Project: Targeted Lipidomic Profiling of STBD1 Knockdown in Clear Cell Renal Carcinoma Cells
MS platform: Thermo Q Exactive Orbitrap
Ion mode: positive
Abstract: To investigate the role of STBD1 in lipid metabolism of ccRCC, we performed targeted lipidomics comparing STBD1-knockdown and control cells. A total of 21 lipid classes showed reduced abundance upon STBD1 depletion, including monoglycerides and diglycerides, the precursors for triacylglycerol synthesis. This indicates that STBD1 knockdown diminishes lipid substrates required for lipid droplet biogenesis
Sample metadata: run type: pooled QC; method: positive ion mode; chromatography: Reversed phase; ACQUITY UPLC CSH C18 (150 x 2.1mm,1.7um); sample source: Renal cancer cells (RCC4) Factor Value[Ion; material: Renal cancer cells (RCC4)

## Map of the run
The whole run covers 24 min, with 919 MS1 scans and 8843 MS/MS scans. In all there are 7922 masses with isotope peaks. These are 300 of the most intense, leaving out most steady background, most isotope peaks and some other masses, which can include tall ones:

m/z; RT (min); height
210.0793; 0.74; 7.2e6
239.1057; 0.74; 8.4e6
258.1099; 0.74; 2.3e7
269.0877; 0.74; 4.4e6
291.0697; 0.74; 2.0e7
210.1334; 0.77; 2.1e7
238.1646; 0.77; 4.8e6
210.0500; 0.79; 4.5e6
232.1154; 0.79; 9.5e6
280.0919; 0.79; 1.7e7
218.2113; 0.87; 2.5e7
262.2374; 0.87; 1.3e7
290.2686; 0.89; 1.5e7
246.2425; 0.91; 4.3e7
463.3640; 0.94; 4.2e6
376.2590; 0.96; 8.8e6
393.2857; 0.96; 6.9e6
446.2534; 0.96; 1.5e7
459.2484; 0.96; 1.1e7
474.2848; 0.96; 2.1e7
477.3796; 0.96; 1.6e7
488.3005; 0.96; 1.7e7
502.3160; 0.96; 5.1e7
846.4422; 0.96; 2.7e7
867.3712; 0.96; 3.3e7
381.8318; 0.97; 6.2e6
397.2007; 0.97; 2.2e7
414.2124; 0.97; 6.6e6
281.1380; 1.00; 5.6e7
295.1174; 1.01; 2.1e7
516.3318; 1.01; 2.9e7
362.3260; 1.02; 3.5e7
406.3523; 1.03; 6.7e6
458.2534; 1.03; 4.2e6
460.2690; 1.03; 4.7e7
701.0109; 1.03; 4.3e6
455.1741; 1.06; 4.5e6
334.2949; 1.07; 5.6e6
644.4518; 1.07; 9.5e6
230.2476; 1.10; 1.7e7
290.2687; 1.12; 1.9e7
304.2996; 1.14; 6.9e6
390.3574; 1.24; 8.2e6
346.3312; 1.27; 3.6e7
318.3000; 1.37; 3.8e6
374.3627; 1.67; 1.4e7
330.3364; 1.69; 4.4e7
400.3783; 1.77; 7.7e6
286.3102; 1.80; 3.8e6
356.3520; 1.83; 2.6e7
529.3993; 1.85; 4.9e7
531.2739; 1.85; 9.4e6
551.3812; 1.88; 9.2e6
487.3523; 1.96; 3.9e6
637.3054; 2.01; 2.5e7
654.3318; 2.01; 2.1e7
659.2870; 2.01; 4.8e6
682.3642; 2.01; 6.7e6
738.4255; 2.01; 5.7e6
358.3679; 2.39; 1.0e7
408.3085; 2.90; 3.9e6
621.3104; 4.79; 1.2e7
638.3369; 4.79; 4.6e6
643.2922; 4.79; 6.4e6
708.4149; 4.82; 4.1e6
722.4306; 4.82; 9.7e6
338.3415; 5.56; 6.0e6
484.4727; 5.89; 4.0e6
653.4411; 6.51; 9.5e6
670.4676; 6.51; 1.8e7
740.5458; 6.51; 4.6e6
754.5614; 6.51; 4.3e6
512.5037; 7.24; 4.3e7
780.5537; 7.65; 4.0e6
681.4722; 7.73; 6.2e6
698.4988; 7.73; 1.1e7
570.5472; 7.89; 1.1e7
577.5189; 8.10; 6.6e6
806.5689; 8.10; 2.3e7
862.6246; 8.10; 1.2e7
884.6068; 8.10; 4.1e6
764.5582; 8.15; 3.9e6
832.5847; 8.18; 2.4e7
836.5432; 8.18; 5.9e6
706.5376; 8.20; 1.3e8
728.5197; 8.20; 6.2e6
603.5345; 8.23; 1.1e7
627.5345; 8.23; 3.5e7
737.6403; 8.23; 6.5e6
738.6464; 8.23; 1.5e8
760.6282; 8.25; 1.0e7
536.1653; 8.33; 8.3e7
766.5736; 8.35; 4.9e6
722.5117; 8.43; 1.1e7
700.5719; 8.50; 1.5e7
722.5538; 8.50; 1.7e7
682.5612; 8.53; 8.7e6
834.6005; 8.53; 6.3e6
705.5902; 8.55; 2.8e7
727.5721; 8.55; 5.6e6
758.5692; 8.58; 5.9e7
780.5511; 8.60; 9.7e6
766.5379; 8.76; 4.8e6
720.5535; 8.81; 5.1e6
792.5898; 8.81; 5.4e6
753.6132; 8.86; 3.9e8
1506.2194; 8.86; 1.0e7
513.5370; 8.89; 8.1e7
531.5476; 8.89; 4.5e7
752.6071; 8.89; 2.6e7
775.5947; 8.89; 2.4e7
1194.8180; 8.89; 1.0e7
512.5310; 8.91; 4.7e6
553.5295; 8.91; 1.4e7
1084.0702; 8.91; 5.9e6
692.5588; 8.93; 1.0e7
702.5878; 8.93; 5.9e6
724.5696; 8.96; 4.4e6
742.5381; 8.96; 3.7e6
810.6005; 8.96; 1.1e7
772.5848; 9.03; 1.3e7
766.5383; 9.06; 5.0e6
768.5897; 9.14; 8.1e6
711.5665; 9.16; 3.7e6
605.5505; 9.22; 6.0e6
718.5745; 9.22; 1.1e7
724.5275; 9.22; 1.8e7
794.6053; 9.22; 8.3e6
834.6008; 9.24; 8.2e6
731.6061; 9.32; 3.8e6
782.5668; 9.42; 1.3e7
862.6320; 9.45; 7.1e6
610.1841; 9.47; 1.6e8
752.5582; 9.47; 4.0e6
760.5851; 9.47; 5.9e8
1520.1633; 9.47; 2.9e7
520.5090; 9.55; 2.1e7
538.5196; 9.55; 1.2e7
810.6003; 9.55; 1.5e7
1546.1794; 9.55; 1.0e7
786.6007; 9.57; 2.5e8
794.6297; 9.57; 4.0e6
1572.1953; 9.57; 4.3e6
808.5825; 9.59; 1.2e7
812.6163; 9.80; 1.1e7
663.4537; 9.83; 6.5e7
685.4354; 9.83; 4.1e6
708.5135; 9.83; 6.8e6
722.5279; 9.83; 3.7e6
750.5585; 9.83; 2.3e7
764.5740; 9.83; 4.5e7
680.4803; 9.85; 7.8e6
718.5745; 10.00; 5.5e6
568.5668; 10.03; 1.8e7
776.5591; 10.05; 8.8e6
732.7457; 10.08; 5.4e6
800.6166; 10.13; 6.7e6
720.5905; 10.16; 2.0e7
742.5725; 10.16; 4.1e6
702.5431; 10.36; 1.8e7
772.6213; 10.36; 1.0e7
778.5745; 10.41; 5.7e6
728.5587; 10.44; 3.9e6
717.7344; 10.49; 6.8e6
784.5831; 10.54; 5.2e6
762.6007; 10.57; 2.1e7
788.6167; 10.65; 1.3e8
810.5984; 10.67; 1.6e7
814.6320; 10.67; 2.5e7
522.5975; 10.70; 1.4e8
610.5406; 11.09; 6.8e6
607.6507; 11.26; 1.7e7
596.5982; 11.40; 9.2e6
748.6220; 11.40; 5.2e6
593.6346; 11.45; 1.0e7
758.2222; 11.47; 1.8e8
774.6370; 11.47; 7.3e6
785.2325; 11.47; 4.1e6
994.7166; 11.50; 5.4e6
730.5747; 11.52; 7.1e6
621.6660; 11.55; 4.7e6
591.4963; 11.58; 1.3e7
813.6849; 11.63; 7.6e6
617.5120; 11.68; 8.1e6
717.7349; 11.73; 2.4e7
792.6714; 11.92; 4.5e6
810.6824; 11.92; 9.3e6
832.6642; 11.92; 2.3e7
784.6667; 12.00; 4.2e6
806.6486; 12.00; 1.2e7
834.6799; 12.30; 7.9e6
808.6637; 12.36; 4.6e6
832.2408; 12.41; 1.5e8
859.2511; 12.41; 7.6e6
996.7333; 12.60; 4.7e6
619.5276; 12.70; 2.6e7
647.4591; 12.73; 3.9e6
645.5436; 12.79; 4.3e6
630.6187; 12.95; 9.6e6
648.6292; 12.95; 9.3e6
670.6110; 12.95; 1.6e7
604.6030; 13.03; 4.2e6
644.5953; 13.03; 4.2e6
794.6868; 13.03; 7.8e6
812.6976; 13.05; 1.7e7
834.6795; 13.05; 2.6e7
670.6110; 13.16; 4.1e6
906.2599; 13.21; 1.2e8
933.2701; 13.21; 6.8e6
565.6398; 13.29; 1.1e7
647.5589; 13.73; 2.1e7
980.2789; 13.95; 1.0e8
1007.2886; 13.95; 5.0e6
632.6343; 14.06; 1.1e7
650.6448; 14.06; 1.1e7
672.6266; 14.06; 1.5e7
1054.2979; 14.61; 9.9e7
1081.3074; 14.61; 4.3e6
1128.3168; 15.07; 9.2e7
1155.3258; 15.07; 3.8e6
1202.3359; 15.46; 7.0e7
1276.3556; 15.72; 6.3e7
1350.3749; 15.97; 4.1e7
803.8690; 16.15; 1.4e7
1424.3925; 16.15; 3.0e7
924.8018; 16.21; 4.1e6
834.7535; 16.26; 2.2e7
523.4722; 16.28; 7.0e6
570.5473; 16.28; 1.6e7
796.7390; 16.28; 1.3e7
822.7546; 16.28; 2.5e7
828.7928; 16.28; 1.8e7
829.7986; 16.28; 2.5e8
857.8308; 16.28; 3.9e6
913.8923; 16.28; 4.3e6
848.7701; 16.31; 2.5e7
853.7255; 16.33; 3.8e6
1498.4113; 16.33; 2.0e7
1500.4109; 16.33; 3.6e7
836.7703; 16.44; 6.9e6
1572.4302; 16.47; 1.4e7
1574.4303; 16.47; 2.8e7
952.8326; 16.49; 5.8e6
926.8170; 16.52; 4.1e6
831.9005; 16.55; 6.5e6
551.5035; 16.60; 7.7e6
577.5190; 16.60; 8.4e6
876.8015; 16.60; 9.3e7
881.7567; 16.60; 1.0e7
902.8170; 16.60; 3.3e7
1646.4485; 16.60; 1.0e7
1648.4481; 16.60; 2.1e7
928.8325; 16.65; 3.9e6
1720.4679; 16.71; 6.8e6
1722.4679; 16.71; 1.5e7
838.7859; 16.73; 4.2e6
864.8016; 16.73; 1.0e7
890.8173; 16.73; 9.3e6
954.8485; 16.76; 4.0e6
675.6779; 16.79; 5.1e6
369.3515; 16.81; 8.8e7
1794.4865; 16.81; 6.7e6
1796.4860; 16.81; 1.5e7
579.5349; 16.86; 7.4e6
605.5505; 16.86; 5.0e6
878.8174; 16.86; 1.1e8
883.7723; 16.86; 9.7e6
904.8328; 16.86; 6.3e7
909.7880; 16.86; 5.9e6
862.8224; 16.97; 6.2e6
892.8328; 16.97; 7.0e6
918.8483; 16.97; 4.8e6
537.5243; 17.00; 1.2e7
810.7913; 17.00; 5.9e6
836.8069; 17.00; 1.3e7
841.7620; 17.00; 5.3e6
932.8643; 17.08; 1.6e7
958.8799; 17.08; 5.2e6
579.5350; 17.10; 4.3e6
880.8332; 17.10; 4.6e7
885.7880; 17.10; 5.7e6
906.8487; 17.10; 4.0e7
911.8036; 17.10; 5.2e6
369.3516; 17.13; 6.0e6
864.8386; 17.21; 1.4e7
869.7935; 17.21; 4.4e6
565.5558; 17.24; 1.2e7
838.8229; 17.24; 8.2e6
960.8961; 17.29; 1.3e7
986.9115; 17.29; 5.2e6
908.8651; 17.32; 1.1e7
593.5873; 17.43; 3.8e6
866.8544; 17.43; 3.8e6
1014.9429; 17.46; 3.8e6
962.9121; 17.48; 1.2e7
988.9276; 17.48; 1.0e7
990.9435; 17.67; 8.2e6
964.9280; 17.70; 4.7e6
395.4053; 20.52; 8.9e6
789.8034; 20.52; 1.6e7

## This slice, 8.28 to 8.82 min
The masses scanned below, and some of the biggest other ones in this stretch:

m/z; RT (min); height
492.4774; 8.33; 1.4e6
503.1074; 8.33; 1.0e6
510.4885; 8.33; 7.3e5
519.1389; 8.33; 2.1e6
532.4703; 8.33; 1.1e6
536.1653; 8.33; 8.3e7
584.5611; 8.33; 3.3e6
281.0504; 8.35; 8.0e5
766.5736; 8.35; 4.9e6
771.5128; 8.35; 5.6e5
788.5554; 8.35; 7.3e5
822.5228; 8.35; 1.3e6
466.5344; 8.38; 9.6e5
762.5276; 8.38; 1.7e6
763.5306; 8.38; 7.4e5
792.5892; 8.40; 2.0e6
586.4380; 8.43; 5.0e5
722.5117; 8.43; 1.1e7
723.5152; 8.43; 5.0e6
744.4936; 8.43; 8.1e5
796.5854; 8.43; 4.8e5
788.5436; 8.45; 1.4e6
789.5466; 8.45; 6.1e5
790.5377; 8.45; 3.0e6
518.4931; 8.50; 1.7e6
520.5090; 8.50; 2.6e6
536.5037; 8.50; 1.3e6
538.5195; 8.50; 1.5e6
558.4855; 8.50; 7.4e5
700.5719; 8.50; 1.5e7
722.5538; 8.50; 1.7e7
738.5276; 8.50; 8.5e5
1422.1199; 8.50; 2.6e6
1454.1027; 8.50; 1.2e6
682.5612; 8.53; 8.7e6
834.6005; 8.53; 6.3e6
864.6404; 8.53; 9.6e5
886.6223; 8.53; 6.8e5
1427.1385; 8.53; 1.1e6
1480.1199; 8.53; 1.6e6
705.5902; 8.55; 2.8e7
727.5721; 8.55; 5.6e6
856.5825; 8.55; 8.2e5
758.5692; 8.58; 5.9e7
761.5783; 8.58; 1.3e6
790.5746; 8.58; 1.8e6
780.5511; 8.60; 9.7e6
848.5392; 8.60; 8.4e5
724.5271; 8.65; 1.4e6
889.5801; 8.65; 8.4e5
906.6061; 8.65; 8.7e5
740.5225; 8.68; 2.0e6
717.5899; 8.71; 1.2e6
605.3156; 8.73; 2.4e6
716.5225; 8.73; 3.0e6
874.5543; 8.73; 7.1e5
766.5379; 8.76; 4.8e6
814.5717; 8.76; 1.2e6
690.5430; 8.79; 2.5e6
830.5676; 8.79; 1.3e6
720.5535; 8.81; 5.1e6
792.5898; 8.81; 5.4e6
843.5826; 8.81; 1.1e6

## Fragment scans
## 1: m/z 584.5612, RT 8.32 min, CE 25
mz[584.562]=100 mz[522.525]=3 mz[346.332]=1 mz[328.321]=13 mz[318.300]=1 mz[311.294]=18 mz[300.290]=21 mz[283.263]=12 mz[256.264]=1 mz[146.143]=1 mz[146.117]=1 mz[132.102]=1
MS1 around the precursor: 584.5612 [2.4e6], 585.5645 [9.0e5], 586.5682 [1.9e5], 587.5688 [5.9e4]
Best ion formula, uncertain: C36H74NO4+.

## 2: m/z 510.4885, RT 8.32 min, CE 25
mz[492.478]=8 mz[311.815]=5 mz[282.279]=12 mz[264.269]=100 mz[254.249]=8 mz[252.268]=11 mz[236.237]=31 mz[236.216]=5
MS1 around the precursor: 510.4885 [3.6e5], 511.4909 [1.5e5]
Level 3: Cer 32:1;O2 | C32H63NO3 | [M+H]+.
Peaks:
- 236.237: C16H30N+
- 254.249: C16H32NO+

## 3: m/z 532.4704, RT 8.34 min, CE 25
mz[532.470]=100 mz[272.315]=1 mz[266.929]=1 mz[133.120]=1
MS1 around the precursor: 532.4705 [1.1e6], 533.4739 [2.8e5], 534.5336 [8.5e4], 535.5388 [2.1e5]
Appears at about the same time as scan 2, and the two masses fit one molecule, C32H63NO3, as [M+H]+ there and [M+Na]+ here. So this ion is probably C32H63NNaO3+.

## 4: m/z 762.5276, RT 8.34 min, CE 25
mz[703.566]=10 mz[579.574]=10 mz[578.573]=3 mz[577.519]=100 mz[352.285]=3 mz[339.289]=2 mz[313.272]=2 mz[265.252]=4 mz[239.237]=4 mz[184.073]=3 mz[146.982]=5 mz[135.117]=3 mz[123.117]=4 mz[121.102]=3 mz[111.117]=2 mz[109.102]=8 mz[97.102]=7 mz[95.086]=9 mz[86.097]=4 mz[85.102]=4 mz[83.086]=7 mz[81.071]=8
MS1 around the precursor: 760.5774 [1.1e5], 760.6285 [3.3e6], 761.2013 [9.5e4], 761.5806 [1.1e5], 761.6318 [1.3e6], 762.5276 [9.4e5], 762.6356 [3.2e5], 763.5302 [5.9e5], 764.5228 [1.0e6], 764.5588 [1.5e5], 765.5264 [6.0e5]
The ion is C40H77NO10P+.

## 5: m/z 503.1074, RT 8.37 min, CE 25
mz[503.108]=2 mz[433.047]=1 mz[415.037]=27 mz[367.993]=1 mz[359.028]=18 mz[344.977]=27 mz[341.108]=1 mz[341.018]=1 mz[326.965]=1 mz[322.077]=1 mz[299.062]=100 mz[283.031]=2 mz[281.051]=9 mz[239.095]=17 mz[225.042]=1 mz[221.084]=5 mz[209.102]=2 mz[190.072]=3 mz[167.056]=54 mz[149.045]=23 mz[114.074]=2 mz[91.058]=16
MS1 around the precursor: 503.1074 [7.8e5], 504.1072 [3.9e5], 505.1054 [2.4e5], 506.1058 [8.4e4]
Likely siloxane background ion.

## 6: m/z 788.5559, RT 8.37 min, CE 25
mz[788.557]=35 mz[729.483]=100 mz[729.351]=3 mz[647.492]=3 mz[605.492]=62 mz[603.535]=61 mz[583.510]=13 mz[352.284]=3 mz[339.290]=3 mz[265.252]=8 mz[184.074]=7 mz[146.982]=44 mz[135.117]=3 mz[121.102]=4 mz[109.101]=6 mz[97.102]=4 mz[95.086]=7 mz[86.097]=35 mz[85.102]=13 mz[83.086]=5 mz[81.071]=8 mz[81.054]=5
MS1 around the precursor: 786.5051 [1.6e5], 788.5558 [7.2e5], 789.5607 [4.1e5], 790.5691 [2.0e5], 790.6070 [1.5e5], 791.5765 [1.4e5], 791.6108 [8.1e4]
Best ion formula, uncertain: C44H80NNaO7P+. Class: Glycerophospholipids.
Peaks:
- 81.071: C6H9+
- 83.086: C6H11+
- 85.102: C6H13+
- 86.097: C5H12N+
- 95.086: C7H11+
- 97.102: C7H13+
- 109.101: C8H13+
- 146.982: C2H5NaO4P+
- 603.535: C37H72NaO4+ (C7H8NO3P lost)
- 788.557: C44H80NNaO7P+ precursor

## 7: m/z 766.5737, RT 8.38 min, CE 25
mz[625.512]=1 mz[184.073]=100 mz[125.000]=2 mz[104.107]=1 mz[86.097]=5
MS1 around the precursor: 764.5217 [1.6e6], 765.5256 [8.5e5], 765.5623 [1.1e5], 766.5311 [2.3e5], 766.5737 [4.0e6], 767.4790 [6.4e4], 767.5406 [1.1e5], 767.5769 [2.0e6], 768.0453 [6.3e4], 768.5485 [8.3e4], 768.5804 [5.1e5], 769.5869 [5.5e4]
Lipid: PC O-36:5 (C44H80NO7P, [M+H]+).
Peaks:
- 86.097: C5H12N+
- 184.073: C5H15NO4P+

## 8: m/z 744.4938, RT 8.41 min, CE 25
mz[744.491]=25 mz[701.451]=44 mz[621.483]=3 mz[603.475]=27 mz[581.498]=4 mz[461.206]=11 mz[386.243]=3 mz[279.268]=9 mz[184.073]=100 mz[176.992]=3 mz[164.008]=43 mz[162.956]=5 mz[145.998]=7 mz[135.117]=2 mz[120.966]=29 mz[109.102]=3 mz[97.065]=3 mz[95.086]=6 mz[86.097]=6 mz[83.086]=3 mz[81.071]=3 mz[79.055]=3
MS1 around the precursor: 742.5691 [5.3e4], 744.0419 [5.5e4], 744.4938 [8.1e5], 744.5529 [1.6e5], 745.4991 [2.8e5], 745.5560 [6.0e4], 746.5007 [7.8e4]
The ion is C38H76KNO8P+. Another ion of the same compound would help confirm this.

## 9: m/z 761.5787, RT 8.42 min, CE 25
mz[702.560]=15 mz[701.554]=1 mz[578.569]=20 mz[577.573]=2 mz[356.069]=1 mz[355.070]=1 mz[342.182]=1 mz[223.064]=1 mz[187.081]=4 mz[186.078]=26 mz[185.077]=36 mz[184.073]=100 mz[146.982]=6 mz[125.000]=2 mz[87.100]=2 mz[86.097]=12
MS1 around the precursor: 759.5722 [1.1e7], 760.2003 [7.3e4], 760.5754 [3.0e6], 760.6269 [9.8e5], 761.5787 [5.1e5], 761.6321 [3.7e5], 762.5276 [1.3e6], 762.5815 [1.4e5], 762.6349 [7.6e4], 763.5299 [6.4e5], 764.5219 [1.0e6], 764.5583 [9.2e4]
Best ion formula, uncertain: C41H82N2O8P+. Another ion of the same compound would help confirm this.
Peaks:
- 86.097: C5H12N+
- 184.073: C5H15NO4P+
- 186.078: C8H12NO4+

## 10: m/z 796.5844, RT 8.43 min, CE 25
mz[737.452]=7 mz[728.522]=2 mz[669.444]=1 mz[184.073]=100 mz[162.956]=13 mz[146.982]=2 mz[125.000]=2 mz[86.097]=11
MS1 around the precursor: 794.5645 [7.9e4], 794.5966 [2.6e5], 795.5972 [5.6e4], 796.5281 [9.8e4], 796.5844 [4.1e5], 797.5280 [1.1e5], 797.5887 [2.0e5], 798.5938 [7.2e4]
Ion C45H83NO8P+, likely [M+H]+ of C45H82NO8P; structure open. Class: Glycerophospholipids.
Peaks:
- 86.097: C5H12N+
- 184.073: C5H15NO4P+

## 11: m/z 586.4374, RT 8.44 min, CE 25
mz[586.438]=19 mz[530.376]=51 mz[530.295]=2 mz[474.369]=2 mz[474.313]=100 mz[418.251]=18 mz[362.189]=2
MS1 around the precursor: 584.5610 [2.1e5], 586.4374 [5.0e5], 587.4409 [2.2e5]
Precursor loses C4H8 to 530.376. Formula candidates: C38H56N3O2+ 0.15.

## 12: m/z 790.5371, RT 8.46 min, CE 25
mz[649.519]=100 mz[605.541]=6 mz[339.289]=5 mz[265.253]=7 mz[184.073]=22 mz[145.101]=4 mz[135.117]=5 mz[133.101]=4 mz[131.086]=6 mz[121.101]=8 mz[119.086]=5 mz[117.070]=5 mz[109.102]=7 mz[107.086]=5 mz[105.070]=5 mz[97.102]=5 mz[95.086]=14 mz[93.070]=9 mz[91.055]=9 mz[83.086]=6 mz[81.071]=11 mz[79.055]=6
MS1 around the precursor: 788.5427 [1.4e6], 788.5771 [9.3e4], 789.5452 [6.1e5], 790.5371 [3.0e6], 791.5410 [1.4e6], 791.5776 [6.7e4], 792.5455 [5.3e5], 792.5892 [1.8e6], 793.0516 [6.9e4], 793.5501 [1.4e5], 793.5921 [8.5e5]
The ion is C45H77NO8P+.

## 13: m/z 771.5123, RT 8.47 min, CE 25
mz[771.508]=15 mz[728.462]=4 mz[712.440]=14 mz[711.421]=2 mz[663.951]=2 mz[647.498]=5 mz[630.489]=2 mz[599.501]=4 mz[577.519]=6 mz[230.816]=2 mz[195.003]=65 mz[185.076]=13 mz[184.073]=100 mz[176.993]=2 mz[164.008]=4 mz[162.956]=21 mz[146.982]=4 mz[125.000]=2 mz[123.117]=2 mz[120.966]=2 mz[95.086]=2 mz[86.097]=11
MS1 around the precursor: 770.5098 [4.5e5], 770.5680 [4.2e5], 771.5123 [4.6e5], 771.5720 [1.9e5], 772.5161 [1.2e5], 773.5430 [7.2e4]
Precursor loses C3H9N to 712.440. Small ions: 86.097 C5H12N+.

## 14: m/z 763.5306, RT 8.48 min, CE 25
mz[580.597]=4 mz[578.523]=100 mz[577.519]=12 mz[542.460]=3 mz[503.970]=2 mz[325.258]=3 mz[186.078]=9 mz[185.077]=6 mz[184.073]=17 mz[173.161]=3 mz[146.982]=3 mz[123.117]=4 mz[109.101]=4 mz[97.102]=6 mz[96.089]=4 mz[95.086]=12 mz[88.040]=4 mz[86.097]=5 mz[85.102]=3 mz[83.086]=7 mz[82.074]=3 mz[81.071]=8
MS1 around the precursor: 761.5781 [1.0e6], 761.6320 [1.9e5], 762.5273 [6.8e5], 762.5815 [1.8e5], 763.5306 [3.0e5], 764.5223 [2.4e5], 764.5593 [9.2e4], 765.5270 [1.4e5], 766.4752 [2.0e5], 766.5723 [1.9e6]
Probably PS 34:1, C40H76NO10P, as [M+H]+. The selected precursor is its M+1 isotope peak.

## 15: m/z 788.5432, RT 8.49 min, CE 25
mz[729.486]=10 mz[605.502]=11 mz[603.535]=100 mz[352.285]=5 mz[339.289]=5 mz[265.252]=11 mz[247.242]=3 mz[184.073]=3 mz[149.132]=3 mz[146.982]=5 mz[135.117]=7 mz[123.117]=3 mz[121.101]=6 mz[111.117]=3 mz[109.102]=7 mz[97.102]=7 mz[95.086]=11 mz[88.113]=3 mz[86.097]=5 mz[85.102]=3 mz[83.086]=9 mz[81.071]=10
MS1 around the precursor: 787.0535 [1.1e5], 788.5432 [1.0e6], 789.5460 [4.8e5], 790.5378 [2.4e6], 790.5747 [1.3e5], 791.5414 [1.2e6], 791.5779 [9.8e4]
The ion is C42H79NO10P+.

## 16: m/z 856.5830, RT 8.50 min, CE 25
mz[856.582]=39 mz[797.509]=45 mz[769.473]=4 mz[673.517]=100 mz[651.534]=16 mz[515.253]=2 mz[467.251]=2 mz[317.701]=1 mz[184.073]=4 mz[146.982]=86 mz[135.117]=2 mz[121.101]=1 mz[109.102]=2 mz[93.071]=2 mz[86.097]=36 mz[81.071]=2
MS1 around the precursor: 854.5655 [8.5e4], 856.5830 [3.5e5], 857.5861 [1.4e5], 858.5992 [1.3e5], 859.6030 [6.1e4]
Tentatively the lipid PC 40:6 (C48H84NO8P, [M+Na]+).
Peaks:
- 86.097: C5H12N+
- 146.982: C2H5NaO4P+
- 673.517: C36H75NaO7P+ (C12H9NO lost)
- 856.582: C48H84NNaO8P+ precursor

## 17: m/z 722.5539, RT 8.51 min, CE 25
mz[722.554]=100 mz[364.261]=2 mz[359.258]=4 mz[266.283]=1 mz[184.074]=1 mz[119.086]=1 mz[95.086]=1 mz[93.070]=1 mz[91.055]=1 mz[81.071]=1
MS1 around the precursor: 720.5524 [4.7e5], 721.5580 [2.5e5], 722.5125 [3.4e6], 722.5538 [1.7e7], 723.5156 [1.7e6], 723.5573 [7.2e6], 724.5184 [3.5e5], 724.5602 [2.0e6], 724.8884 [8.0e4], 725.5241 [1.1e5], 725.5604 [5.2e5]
Probably HexCer 34:1;O2, C40H77NO8, as [M+Na]+. Another ion of the same compound would help confirm this.
Peaks:
- 81.071: C6H9+
- 91.055: C7H7+
- 93.070: C7H9+
- 95.086: C7H11+
- 119.086: C9H11+
- 359.258: C21H36NaO3+
- 722.554: C40H77NNaO8+ precursor

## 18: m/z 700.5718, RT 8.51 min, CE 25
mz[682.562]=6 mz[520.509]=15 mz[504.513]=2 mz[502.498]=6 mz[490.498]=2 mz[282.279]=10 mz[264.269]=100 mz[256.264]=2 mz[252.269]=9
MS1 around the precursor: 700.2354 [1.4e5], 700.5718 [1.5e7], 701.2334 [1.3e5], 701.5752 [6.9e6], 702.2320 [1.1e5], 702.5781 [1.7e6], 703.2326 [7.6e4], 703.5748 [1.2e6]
Elutes with scan 17, and the two masses fit one molecule, C40H77NO8, as [M+Na]+ there and [M+H]+ here. [M+H]+ of HexCer 18:1;O2/16:0, C40H77NO8 (rule-based lipid annotation).

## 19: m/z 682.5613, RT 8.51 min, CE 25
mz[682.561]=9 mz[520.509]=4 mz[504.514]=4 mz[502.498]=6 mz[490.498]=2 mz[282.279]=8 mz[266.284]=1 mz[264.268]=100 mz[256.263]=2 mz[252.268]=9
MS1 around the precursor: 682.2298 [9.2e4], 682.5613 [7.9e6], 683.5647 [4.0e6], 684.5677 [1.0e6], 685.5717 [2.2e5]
The ion is C40H76NO7+.

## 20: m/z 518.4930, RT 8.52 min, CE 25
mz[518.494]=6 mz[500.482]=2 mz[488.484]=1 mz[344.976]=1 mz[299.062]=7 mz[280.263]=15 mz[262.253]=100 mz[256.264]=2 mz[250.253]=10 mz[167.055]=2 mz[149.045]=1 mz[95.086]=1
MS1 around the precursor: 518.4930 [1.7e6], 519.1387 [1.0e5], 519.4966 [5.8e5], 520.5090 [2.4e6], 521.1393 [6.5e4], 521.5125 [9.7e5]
The ion is C34H64NO2+.

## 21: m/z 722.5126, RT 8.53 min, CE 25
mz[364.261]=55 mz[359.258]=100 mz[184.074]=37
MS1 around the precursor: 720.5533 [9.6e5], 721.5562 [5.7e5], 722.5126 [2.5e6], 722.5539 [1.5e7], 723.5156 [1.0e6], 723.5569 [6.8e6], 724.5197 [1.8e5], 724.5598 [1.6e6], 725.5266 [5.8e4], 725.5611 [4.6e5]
The ion is C41H73NO7P+. The spectrum may be mixed.

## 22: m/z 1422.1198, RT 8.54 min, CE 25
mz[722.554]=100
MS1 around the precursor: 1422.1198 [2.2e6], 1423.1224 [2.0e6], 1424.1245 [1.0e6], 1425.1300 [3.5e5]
Comes out with scan 17, and together they fit one molecule, C40H77NO8, as [M+Na]+ there and [2M+Na]+ here. That would make the ion C80H154N2NaO16+.

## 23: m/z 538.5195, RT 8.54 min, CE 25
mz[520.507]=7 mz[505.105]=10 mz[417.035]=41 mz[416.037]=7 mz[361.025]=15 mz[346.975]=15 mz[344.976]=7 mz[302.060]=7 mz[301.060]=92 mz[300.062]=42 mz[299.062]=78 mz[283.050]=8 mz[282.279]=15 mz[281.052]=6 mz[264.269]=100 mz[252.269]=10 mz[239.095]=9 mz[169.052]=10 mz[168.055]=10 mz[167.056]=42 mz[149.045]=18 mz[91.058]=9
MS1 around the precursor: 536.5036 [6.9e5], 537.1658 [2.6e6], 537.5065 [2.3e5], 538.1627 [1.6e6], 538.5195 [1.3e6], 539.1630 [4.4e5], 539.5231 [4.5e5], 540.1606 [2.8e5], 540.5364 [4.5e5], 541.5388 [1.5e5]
The ion is C34H68NO3+. Much of the strong signal is not assigned to this ion. The spectrum may be mixed.

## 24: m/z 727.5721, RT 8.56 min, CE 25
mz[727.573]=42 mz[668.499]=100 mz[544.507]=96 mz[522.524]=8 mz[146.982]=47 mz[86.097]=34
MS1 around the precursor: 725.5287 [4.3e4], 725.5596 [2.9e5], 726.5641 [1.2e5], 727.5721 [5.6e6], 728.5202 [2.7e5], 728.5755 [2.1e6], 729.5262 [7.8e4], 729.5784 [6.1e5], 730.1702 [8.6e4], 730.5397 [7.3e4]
The ion is C39H81N2NaO6P+.

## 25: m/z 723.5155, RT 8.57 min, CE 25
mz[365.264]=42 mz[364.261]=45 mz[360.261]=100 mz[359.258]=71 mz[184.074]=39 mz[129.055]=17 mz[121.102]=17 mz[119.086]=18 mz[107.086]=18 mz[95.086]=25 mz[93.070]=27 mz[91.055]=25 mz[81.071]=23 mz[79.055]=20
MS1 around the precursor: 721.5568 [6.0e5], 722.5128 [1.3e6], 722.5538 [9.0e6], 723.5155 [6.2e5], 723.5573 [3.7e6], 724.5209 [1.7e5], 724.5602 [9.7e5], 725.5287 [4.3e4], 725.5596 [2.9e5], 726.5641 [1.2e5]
The ion is C41H73NO7P+. The selected precursor is its M+1 isotope peak. The spectrum may be mixed.

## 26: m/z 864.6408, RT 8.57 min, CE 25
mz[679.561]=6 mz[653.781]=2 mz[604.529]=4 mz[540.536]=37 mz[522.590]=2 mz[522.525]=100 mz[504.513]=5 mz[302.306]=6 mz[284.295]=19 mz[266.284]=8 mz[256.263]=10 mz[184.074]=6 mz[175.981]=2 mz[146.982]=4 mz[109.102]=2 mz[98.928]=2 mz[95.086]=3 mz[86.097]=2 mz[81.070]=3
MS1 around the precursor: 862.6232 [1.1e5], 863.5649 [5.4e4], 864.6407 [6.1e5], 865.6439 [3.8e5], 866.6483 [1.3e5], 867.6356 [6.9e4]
The ion is C46H90NO13+.

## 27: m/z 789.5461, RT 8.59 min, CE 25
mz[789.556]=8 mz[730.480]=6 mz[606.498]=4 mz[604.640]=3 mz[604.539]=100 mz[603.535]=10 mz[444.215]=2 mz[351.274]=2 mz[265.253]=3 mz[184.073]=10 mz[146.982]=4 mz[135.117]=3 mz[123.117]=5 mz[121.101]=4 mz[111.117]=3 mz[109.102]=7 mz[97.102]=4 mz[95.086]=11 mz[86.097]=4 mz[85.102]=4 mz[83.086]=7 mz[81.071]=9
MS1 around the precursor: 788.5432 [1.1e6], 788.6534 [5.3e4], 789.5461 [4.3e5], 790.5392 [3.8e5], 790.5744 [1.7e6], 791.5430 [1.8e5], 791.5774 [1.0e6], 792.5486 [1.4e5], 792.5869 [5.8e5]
Probably PS 36:2, C42H78NO10P, as [M+H]+. The selected precursor is its M+1 isotope peak.

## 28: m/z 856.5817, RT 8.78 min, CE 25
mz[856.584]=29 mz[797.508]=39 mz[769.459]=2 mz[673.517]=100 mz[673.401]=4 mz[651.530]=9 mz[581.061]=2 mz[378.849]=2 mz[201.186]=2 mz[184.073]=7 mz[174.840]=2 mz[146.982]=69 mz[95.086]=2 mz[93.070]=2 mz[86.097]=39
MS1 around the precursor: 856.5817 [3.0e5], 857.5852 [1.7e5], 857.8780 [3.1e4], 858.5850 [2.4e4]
Tentatively the lipid PC 40:6 (C48H84NO8P, [M+Na]+).
Peaks:
- 86.097: C5H12N+
- 146.982: C2H5NaO4P+
- 673.517: C36H75NaO7P+ (C12H9NO lost)
- 856.584: C48H84NNaO8P+ precursor

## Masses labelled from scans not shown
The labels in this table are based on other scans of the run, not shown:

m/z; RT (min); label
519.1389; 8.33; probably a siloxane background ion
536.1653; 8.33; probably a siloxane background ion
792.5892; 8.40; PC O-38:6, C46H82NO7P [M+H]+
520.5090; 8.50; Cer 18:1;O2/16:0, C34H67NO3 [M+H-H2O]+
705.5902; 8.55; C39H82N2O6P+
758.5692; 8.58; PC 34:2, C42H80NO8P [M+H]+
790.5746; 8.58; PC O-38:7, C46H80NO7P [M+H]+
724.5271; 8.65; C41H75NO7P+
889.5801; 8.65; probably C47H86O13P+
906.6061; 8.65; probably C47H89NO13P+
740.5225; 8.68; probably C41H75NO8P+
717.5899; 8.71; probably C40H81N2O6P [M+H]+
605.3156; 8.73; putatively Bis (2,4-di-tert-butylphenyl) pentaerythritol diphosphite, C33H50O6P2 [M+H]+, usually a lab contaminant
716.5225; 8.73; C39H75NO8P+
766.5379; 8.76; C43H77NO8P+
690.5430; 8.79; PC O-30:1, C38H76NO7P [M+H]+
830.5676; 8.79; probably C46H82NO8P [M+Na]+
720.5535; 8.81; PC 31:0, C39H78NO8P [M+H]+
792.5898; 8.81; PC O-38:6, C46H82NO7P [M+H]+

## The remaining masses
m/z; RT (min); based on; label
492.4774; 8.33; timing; probably [M+H-H2O]+ of the molecule that gives 510.4885 (Cer 32:1;O2)
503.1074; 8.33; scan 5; probably a siloxane background ion
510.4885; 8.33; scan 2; Cer 32:1;O2, C32H63NO3 [M+H]+
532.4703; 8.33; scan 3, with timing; probably [M+Na]+ of the molecule that gives 510.4885 (Cer 32:1;O2)
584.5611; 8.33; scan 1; tentatively C36H74NO4+
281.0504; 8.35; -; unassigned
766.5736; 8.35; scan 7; PC O-36:5, C44H80NO7P [M+H]+
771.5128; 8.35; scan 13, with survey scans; probably an isotope peak of 770.5098
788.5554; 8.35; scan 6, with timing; probably [M+Na]+ of the molecule that gives 766.5736 (PC O-36:5)
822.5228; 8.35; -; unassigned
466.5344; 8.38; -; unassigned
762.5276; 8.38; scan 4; probably C40H77NO10P+
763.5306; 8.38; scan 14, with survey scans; probably an isotope peak of 762.5276
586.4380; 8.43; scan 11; unassigned
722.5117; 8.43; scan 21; probably C41H73NO7P+ (the spectrum may be mixed)
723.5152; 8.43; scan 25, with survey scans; probably an isotope peak of 722.5117
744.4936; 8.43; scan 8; probably C38H76KNO8P+
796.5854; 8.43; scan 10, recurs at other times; probably C45H82NO8P [M+H]+ (perhaps background, or a peak's tail)
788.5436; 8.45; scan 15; probably C42H79NO10P+
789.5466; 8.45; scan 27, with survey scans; probably an isotope peak of 788.5436
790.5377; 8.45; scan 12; probably C45H77NO8P+
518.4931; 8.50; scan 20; probably C34H64NO2+
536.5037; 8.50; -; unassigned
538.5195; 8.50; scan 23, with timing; probably [M+H]+ of the molecule that gives 520.5090 (Cer 18:1;O2/16:0)
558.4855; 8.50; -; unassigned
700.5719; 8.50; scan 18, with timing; probably [M+H]+ of the molecule that gives 722.5538 (likely HexCer 34:1;O2)
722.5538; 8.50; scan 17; likely HexCer 34:1;O2, C40H77NO8 [M+Na]+
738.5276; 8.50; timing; probably [M+K]+ of the molecule that gives 722.5538 (likely HexCer 34:1;O2)
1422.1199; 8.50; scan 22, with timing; probably [2M+Na]+ of the molecule that gives 722.5538 (likely HexCer 34:1;O2)
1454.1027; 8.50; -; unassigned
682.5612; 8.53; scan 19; probably C40H76NO7+
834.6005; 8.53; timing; probably [M+H]+ of the molecule that gives 856.5825 (tentatively PC 40:6)
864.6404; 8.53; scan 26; probably C46H90NO13+
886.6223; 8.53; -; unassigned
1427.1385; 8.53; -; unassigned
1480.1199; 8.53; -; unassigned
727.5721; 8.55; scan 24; probably C39H81N2NaO6P+
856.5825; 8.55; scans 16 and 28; tentatively PC 40:6, C48H84NO8P [M+Na]+
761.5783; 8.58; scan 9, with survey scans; probably an isotope peak of 758.5692, and not the ion that its scan alone suggests
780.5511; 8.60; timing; probably [M+Na]+ of the molecule that gives 758.5692 (PC 34:2)
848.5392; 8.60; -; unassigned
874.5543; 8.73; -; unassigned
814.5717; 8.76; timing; probably [M+Na]+ of the molecule that gives 792.5898 (PC O-38:6)
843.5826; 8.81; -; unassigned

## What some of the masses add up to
- At 8.33 min, 3 masses probably come from one molecule, Cer 32:1;O2 (C32H63NO3): 510.4885 [M+H]+, 532.4703 [M+Na]+ and 492.4774 [M+H-H2O]+.
- At 8.35 min, 2 masses probably come from one molecule, PC O-36:5 (C44H80NO7P): 766.5736 [M+H]+ and 788.5554 [M+Na]+.
- At 8.50 min, 4 masses probably come from one molecule, likely HexCer 34:1;O2 (C40H77NO8): 722.5538 [M+Na]+, 700.5719 [M+H]+, 738.5276 [M+K]+ and 1422.1199 [2M+Na]+.
- At 8.50 min, 2 masses probably come from one molecule, Cer 18:1;O2/16:0 (C34H67NO3): 520.5090 [M+H-H2O]+ and 538.5195 [M+H]+.
- At 8.55 min, 2 masses probably come from one molecule, tentatively PC 40:6 (C48H84NO8P): 856.5825 [M+Na]+ and 834.6005 [M+H]+.
- At 8.58 min, 2 masses probably come from one molecule, PC 34:2 (C42H80NO8P): 758.5692 [M+H]+ and 780.5511 [M+Na]+.
- At 8.81 min, 2 masses probably come from one molecule, PC O-38:6 (C46H82NO7P): 792.5898 [M+H]+ and 814.5717 [M+Na]+.